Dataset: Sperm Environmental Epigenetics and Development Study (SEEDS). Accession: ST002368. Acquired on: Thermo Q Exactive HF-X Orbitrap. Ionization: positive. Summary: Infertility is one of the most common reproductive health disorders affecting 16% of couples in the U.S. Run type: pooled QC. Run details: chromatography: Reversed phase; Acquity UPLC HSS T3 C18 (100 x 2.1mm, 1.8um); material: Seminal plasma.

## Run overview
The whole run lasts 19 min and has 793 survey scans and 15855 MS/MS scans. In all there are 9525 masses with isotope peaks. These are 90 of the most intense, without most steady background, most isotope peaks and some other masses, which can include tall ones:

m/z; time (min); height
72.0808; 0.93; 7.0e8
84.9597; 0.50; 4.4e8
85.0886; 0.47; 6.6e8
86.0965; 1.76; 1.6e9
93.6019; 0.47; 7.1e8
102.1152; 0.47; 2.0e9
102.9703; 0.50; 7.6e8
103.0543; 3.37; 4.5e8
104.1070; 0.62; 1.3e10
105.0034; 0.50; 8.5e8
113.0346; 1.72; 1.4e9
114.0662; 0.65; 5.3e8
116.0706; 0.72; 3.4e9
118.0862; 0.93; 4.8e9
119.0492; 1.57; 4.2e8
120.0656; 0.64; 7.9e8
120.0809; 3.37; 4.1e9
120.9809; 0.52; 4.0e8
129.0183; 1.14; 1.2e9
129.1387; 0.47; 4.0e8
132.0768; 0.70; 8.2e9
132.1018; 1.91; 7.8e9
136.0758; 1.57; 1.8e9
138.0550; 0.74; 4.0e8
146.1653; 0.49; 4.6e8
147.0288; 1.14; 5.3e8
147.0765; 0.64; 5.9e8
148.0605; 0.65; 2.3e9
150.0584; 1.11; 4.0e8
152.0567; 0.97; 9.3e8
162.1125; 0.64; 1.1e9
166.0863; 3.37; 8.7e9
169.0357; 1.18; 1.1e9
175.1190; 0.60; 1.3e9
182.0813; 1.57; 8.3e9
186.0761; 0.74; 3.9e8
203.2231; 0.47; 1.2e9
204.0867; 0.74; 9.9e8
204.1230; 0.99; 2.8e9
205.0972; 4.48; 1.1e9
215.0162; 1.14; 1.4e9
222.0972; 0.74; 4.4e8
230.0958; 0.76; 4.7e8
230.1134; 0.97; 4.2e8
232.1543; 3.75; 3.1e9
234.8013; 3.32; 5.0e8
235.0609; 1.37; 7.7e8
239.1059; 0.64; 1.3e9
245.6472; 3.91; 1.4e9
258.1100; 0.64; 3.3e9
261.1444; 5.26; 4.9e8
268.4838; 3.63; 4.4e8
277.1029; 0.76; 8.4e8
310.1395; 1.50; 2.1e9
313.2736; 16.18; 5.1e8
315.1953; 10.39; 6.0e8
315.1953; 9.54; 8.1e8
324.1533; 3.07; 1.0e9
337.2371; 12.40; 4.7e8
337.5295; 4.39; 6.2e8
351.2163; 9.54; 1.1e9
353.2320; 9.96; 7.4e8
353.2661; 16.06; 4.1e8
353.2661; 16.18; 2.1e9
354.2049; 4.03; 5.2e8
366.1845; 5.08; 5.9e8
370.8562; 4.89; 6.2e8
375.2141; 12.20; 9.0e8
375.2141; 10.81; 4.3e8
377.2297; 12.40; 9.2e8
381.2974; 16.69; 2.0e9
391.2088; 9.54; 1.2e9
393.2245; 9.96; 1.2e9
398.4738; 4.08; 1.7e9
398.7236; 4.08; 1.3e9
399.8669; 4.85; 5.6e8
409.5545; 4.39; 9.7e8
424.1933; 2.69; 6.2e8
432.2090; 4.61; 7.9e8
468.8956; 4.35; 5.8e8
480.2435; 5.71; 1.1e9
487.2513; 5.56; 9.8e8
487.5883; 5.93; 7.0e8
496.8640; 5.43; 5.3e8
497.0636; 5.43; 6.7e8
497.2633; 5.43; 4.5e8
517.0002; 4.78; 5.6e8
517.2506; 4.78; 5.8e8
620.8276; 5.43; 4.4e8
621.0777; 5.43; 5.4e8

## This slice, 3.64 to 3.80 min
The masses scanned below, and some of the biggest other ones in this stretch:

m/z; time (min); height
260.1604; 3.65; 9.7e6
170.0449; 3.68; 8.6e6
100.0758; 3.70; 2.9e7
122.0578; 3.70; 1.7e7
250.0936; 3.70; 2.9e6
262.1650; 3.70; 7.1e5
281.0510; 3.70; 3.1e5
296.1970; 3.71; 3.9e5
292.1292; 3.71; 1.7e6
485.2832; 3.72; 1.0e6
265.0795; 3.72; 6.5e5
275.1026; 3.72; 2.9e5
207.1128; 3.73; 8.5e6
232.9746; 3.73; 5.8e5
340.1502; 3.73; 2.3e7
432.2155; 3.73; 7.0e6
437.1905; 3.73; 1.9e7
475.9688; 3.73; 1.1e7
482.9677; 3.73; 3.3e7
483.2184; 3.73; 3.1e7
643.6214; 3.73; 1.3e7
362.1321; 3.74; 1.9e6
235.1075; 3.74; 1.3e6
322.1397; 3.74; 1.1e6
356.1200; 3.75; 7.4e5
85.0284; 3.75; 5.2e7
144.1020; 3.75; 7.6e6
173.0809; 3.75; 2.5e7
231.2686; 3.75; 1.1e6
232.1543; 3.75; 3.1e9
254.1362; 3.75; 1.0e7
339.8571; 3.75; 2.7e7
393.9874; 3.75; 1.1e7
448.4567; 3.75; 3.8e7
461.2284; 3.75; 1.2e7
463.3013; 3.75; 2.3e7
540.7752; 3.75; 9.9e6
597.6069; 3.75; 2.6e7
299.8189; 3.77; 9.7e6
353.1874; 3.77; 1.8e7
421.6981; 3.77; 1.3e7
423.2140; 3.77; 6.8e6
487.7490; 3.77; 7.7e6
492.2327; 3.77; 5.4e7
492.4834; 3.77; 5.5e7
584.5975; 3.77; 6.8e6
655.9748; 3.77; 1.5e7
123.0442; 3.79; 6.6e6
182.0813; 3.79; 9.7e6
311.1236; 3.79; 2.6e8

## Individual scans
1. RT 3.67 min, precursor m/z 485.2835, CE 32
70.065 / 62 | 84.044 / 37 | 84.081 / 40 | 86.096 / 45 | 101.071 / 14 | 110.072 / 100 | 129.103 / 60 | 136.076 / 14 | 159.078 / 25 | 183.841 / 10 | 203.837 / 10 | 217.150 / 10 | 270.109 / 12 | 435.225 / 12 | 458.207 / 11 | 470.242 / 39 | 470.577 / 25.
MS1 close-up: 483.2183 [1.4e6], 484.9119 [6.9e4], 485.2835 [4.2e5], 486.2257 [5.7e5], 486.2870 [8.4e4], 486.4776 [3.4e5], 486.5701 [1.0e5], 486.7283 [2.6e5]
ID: Composition C22H42N2NaO8+; not identified further. This scan alone may not settle the call. Confidence 0.95.

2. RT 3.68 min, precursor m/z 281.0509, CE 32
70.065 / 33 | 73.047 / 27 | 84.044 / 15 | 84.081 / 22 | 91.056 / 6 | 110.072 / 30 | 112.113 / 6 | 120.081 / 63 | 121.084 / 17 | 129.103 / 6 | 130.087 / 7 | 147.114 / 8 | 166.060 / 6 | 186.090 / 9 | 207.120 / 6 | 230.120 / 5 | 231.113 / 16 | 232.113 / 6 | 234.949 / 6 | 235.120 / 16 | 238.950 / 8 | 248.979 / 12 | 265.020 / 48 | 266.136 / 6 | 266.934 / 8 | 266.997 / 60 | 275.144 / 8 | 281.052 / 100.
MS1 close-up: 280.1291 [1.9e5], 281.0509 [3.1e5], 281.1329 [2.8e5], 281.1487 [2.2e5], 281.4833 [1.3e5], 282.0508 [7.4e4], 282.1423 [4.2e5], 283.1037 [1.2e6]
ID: Reads as siloxane background ion. This scan alone may not settle the call. Confidence 0.93. The spectrum may be mixed.

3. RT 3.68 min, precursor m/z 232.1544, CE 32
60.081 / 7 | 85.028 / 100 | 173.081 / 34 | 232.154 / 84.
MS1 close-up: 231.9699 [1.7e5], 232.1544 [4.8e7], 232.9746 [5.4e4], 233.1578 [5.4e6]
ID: Composition C11H22NO4+; not identified further. Confidence 1.00.

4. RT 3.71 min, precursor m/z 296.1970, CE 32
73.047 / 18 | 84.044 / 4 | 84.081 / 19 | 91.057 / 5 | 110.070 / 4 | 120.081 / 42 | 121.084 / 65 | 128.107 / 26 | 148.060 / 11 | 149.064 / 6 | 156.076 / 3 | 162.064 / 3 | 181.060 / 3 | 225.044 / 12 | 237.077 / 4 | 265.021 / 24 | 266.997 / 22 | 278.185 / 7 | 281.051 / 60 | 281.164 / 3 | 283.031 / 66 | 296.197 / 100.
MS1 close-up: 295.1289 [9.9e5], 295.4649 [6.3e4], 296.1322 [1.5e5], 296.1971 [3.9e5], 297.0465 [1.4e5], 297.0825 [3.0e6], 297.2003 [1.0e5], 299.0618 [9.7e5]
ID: By mass alone: 128.107 C7H14NO+, 120.081 C8H10N+, 84.081 C5H10N+, 84.044 C4H6NO+. Commonly read as 120.081 (phenylalanine immonium), 84.081 (lysine or pipecolate immonium), though other structures fit.

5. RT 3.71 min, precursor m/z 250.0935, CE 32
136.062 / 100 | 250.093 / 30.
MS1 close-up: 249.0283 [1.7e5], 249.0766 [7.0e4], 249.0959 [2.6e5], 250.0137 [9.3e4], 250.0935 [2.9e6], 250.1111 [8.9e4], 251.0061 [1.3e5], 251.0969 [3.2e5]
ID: Ion formula probably C10H12N5O3+. Confidence 0.81.
Chance of each structure for C10H11N5O3 [M+H]+:
  8% Nc1ncnc2c1ncn2C1OC(CO)C2OC21
  5% 2-(6-aminopurin-9-yl)-5-methylideneoxolane-3,4-diol, C=C1OC(n2cnc3c(N)ncnc32)C(O)C1O
  4% 3-(6-aminopurin-9-yl)-2-oxabicyclo[3.1.0]hexane-4,6-diol, Nc1ncnc2c1ncn2C1OC2C(O)C2C1O
  83% not listed

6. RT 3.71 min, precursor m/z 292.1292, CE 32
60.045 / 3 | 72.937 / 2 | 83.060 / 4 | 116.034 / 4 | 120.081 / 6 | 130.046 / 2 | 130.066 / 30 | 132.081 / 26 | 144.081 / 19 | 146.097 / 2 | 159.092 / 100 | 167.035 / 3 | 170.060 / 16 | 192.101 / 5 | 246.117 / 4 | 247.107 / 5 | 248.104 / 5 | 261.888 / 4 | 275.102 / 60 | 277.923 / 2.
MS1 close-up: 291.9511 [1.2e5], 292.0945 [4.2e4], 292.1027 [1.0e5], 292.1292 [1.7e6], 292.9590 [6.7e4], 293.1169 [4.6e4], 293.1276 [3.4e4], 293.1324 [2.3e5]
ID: Composition C14H18N3O4+; not identified further. Confidence 1.00.

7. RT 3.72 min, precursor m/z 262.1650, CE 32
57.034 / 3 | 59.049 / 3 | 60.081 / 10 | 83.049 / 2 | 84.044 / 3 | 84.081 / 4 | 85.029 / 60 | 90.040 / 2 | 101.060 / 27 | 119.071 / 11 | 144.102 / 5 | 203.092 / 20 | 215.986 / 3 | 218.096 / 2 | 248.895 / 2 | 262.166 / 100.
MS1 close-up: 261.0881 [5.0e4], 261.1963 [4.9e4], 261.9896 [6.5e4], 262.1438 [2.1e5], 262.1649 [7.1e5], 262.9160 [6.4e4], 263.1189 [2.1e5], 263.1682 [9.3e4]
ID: [M+H]+ of CAR 5:0;O, C12H23NO5 (rule-based lipid annotation).

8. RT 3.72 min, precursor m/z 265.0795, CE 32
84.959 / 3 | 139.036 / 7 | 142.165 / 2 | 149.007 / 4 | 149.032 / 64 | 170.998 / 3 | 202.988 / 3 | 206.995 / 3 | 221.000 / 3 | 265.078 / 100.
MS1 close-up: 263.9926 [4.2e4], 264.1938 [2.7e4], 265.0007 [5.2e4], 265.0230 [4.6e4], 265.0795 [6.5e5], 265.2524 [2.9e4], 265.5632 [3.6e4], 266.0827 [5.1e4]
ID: Tentatively Thymidine, Cc1cn(C2CC(O)C(CO)O2)c(=O)[nH]c1=O or a related isomer (C10H14N2O5, [M+Na]+). Confidence 0.64.
Chance of each structure for C10H14N2O5 [M+Na]+:
  48% Thymidine, Cc1cn(C2CC(O)C(CO)O2)c(=O)[nH]c1=O
  6% Cc1cn(C2OCC(O)C2CO)c(=O)nc1O
  46% not listed

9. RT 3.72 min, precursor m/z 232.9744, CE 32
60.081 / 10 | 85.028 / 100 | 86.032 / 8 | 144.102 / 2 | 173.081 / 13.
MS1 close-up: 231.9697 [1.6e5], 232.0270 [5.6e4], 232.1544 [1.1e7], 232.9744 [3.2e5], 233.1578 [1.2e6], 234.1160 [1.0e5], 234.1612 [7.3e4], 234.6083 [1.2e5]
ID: Candidate ion formulas, none certain: C7H5O7S+ 0.16. The spectrum may be mixed.

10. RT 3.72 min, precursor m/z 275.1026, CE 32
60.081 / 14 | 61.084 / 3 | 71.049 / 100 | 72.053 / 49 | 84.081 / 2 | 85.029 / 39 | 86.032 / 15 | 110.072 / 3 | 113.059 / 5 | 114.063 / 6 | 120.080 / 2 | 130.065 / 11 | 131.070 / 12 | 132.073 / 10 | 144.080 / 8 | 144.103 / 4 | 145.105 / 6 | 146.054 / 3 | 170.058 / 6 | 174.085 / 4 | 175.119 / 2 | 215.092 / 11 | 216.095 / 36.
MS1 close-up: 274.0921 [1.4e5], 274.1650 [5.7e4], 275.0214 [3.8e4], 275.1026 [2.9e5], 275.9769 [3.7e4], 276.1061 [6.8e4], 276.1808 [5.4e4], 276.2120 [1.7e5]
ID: Composition C14H15N2O4+; not identified further. This ion alone may not settle the call. Confidence 0.98.

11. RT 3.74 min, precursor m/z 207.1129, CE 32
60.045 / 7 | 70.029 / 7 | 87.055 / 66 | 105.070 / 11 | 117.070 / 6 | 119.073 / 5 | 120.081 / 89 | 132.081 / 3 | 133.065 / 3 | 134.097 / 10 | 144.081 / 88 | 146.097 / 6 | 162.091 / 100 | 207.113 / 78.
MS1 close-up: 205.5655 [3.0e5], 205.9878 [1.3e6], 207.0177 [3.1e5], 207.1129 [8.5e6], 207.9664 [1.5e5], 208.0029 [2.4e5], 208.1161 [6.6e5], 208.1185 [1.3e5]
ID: Composition C11H15N2O2+; not identified further. Confidence 0.99.

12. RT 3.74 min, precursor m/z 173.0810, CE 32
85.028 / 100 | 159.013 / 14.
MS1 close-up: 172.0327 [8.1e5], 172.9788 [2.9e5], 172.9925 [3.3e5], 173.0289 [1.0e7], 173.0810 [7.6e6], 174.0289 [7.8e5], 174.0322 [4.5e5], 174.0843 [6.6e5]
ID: Appears at about the same time as scan 3, which has this ion among its fragments, so it may be a piece formed before the scan. From this scan alone: Composition C8H13O4+; not identified further. Possibly formed in the source. Confidence 0.94.

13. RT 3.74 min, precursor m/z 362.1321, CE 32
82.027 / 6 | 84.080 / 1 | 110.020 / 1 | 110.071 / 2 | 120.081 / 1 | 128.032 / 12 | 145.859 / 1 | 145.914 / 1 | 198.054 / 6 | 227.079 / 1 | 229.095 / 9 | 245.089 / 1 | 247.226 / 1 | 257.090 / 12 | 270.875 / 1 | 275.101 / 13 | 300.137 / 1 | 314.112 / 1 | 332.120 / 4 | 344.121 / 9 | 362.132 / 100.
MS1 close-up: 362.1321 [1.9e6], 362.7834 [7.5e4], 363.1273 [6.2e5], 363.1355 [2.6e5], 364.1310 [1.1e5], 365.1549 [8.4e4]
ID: Tentatively Ser-Phe-Ser, NC(CO)C(=O)NC(Cc1ccccc1)C(=O)NC(CO)C(=O)O or a related isomer (C15H21N3O6, [M+Na]+). Confidence 0.67. Likely class: Polypeptides.

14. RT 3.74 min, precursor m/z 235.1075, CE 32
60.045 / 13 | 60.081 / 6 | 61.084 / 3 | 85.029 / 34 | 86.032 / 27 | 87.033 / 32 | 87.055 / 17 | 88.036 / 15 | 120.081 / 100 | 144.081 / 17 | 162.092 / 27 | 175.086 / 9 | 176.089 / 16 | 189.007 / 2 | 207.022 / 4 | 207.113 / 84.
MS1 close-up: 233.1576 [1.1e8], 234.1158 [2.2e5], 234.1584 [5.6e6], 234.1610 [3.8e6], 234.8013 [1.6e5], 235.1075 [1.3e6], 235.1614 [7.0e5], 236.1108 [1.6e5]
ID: Tentatively CYCLO(-PHE-SER), O=C1NC(Cc2ccccc2)C(=O)NC1CO or a related isomer (C12H14N2O3, [M+H]+). This scan alone may not settle the call. Confidence 0.57.

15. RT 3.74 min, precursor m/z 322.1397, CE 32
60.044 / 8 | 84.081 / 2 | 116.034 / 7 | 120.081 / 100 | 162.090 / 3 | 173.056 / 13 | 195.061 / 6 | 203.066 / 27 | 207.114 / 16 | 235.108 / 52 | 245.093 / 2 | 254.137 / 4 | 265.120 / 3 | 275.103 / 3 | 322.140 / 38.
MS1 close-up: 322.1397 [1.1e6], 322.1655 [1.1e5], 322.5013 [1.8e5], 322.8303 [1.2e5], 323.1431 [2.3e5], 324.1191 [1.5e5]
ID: Ion formula probably C15H20N3O5+. Confidence 0.87.

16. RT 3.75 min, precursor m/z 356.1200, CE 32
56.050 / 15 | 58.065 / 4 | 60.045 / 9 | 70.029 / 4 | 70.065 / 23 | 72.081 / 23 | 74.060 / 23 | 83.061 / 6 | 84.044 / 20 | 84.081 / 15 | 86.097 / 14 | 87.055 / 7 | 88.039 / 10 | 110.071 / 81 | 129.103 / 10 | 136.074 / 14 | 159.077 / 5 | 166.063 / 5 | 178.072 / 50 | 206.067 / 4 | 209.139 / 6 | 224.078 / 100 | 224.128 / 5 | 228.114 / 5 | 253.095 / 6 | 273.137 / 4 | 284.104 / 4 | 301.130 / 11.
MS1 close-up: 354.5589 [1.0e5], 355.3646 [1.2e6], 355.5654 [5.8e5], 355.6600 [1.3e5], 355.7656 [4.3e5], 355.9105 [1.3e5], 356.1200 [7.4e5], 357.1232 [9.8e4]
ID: C13H18N5O7+; most likely C13H17N5O7 as [M+H]+. No structure assigned. Confidence 0.78. The spectrum may be mixed.
Chance of each structure for C13H17N5O7 [M+H]+:
  13% CC(Nc1nc(O)c2ncn(C3OC(CO)C(O)C3O)c2n1)C(=O)O
  87% not listed

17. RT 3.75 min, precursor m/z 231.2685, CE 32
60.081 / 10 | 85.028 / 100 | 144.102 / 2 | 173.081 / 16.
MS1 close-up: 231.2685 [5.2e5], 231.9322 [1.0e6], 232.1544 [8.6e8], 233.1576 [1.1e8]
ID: No annotation. The spectrum may be mixed.

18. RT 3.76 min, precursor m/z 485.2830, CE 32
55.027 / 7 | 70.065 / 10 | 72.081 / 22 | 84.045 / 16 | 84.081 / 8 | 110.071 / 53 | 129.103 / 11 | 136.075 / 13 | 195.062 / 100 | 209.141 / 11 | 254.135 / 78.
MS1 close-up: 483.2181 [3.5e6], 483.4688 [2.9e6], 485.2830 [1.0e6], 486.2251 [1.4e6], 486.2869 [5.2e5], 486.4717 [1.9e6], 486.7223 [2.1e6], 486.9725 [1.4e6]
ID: Composition C22H42N2NaO8+; not identified further. Confidence 0.97. Likely class: Fatty Acyls.

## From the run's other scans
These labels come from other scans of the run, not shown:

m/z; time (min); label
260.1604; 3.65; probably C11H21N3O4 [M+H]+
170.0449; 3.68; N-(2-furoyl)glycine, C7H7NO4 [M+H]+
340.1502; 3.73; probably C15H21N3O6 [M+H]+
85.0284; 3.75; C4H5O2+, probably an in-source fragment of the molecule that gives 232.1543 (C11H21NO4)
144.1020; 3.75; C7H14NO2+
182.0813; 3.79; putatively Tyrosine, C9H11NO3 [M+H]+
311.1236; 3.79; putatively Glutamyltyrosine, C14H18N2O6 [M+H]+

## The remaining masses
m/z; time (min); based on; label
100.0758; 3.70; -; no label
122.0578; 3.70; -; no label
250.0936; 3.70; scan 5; tentatively C10H12N5O3+
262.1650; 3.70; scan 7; CAR 5:0;O, C12H23NO5 [M+H]+
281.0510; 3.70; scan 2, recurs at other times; probably a siloxane background ion (perhaps background, or a peak's tail)
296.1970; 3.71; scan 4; no label
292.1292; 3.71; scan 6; C14H18N3O4+
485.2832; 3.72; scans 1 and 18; probably C22H42N2NaO8+
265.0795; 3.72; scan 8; tentatively Thymidine or an isomer, C10H14N2O5 [M+Na]+
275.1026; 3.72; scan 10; probably C14H15N2O4+
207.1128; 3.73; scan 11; C11H15N2O2+
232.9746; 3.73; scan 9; no label
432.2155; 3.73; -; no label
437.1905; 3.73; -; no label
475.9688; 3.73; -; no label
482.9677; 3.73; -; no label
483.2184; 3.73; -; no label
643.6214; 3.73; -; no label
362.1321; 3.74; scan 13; tentatively Ser-Phe-Ser or an isomer, C15H21N3O6 [M+Na]+
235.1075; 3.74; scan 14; tentatively CYCLO(-PHE-SER) or an isomer, C12H14N2O3 [M+H]+
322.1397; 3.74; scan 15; tentatively C15H20N3O5+
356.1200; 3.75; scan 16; probably C13H17N5O7 [M+H]+ (the spectrum may be mixed)
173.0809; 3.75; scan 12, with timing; C8H13O4+, probably an in-source fragment of the molecule that gives 232.1543 (C11H21NO4)
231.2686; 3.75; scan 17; no label
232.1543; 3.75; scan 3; C11H22NO4+, which with 254.1362, 463.3013, 85.0284 and 173.0809 fits [M+H]+ of C11H21NO4
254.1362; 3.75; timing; probably [M+Na]+ of the molecule that gives 232.1543 (C11H21NO4)
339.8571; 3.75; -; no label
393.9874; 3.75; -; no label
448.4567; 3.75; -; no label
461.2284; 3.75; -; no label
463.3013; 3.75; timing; probably [2M+H]+ of the molecule that gives 232.1543 (C11H21NO4)
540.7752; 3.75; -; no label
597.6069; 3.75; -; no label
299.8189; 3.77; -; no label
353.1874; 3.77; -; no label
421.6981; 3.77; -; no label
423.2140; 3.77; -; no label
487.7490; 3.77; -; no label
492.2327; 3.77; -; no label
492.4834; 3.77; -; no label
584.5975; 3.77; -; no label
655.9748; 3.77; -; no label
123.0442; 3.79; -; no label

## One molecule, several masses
- At 3.75 min, 5 masses probably come from one molecule, C11H21NO4: 232.1543 [M+H]+, 254.1362 [M+Na]+, 463.3013 [2M+H]+, 85.0284 fragment and 173.0809 fragment.